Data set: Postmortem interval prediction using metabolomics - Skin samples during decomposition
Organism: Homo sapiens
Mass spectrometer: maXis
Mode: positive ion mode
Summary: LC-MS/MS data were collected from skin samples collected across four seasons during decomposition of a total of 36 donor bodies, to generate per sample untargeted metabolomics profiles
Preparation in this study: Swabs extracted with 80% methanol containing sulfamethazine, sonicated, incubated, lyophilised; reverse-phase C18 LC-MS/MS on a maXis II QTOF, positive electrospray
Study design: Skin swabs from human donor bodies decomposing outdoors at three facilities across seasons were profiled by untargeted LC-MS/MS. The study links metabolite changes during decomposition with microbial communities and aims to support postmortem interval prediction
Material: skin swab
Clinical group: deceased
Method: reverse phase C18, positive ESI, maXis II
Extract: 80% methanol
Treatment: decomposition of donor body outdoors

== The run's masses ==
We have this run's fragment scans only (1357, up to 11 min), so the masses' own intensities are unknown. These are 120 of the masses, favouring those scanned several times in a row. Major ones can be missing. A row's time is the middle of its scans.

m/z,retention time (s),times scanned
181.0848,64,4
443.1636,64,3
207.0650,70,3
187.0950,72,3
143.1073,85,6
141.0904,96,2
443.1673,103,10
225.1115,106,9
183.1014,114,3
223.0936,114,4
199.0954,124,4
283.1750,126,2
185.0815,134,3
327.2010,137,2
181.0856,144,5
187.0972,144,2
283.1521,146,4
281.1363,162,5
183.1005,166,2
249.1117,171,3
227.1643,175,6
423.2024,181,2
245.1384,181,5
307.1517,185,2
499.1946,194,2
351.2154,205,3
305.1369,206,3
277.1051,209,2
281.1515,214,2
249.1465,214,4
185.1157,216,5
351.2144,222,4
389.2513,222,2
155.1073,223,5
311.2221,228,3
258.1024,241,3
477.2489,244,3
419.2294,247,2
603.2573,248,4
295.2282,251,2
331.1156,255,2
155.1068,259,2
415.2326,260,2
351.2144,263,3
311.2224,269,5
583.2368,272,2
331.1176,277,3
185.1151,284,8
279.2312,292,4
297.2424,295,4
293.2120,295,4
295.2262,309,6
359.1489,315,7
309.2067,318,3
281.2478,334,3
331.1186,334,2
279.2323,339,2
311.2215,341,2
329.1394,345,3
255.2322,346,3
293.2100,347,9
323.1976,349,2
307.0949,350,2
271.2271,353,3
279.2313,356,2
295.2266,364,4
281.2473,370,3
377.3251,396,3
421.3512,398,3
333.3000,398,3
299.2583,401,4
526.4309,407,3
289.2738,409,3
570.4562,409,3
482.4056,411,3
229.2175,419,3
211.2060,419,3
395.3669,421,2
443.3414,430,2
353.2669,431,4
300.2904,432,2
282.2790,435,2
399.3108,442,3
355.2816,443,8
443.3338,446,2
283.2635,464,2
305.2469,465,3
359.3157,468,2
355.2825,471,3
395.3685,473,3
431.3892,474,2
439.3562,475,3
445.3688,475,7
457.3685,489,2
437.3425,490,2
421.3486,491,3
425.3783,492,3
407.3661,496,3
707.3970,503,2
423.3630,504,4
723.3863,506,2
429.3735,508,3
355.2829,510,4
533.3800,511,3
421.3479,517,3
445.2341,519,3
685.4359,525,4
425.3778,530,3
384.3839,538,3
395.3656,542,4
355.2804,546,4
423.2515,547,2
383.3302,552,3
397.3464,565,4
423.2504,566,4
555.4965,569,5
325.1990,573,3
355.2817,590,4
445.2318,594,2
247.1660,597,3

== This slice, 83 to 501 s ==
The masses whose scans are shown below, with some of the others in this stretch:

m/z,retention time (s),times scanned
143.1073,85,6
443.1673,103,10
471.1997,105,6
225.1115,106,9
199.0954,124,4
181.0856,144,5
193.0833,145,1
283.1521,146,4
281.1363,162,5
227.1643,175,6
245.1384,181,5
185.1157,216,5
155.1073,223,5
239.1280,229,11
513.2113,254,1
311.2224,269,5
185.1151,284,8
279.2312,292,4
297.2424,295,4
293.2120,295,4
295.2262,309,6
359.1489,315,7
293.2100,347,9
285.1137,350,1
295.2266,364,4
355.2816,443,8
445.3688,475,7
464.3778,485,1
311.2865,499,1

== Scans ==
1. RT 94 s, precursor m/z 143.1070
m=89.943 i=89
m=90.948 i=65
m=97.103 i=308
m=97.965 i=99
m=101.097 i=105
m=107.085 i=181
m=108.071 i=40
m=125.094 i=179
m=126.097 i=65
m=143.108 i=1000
Likely formula C8H14O2 ([M+H]+, ion C8H15O2+).
Candidates for C8H14O2 [M+H]+, with the chance of each: 43% CCCC1CCCC(=O)O1; 5% 3-ethyl-3,4-dimethyloxolan-2-one, CCC1(C)C(=O)OCC1C; 5% gamma-Octanolactone, CCCCC1CCC(=O)O1; 47% not listed
Peaks: 97.103 C7H13+; 101.097 C6H13O+; 107.085 C8H11+; 125.094 C8H13O+; 143.108 C8H15O2+ (precursor)

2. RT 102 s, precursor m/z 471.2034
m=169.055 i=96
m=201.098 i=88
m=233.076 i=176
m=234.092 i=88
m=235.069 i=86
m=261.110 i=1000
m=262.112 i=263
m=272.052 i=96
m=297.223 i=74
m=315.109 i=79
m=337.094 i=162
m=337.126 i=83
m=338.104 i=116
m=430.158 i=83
Tentative composition C24H32NaO8+. A better scan would help confirm this.
Peaks: 297.223 C21H29O+; 315.109 C14H19O8+; 337.094 C16H17O8+

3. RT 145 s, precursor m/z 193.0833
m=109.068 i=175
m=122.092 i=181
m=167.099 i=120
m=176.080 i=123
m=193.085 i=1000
Tentative composition C11H13O3+. A better scan would help confirm this.

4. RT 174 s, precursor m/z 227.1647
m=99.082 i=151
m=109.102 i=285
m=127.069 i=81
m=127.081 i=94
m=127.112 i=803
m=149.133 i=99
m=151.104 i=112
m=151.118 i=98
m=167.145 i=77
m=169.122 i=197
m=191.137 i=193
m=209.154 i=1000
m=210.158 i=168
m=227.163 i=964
Likely formula C13H22O3 ([M+H]+, ion C13H23O3+).
Candidates for C13H22O3 [M+H]+, with the chance of each: 23% 6,6-dimethyl-2,5,10-undecanetrione, CC(=O)CCCC(C)(C)C(=O)CCC(C)=O; 77% not listed
Peaks: 99.082 C6H11O+; 109.102 C8H13+; 127.112 C8H15O+; 149.133 C11H17+; 169.122 C10H17O2+; 209.154 C13H21O2+; 227.163 C13H23O3+ (precursor)

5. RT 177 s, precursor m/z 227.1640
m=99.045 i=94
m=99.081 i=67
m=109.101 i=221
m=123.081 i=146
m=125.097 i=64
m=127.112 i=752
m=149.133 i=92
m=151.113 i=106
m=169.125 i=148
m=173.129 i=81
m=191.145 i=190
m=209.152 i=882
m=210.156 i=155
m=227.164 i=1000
Ion formula C13H23O3+; adduct and structure open.
Peaks: 99.045 C5H7O2+; 99.081 C6H11O+; 109.101 C8H13+; 123.081 C8H11O+; 125.097 C8H13O+; 127.112 C8H15O+; 149.133 C11H17+; 151.113 C10H15O+; 191.145 C13H19O+; 209.152 C13H21O2+; 227.164 C13H23O3+ (precursor)

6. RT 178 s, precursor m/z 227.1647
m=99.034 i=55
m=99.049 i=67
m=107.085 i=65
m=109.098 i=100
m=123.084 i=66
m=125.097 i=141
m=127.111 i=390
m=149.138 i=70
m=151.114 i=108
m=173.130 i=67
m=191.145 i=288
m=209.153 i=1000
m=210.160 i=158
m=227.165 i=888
Likely formula C13H22O3 ([M+H]+, ion C13H23O3+).
Candidates for C13H22O3 [M+H]+, with the chance of each: 24% 6,6-dimethyl-2,5,10-undecanetrione, CC(=O)CCCC(C)(C)C(=O)CCC(C)=O; 76% not listed
Peaks: 107.085 C8H11+; 125.097 C8H13O+; 127.111 C8H15O+; 191.145 C13H19O+; 209.153 C13H21O2+; 227.165 C13H23O3+ (precursor)

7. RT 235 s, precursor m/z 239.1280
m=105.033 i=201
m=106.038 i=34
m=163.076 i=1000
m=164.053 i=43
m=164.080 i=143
Likely formula C13H18O4 ([M+H]+, ion C13H19O4+). Likely class: Benzene and substituted derivatives.
Peaks: 105.033 C7H5O+; 163.076 C10H11O2+

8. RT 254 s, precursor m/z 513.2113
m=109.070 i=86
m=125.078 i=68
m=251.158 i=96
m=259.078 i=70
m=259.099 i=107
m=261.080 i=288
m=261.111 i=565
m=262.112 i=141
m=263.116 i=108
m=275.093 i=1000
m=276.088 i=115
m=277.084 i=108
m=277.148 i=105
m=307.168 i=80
Likely formula C26H34O9 ([M+Na]+, ion C26H34NaO9+). A better scan would help confirm this.
Peaks: 259.078 C9H16NaO7+; 259.099 C15H15O4+; 275.093 C15H15O5+

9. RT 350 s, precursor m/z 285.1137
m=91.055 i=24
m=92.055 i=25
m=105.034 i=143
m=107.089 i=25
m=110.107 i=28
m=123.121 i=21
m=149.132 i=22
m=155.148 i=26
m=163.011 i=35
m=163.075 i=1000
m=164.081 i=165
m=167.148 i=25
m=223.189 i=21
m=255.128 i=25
Likely formula C17H16O4 ([M+H]+, ion C17H17O4+). A better scan would help confirm this.
Candidates for C17H16O4 [M+H]+, with the chance of each: 35% CC(COC(=O)c1ccccc1)OC(=O)c1ccccc1; 7% 3-benzoyloxypropyl benzoate, O=C(OCCCOC(=O)c1ccccc1)c1ccccc1; 58% not listed
Peaks: 105.034 C7H5O+; 163.075 C10H11O2+

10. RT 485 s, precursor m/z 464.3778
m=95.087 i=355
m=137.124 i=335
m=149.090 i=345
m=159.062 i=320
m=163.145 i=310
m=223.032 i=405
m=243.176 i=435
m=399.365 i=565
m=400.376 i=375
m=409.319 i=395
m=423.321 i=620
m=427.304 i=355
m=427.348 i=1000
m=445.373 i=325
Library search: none. No confident formula. Fragments with one fitting formula: 95.087 C7H11+.

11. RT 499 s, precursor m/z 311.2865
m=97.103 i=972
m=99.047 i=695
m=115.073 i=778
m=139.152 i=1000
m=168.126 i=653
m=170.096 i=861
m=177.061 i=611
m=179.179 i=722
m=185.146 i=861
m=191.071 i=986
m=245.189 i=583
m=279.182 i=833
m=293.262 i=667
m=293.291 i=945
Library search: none. No confident formula. Fragments with one fitting formula: 97.103 C7H13+.

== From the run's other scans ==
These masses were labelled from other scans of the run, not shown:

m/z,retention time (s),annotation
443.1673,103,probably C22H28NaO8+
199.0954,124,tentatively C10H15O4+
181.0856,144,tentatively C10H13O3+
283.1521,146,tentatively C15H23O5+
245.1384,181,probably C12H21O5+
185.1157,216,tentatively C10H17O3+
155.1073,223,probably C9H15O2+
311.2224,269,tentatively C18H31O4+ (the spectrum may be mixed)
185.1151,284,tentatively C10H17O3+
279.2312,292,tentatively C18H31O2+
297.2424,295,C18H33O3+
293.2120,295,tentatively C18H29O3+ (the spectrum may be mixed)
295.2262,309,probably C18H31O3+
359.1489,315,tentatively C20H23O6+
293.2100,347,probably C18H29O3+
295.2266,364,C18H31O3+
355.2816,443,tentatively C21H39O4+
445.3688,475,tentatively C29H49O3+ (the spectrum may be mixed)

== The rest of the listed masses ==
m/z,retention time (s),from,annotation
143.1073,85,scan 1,probably C8H14O2 [M+H]+
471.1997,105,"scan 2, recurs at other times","tentatively C24H32NaO8+ (perhaps background, or a peak's tail)"
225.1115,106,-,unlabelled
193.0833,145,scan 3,tentatively C11H13O3+
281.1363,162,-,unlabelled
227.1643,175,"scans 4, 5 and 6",probably C13H22O3 [M+H]+
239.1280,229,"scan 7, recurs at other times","probably C13H18O4 [M+H]+ (perhaps background, or a peak's tail)"
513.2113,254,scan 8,probably C26H34O9 [M+Na]+
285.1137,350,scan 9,probably C17H16O4 [M+H]+
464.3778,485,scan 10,unlabelled
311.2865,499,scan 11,unlabelled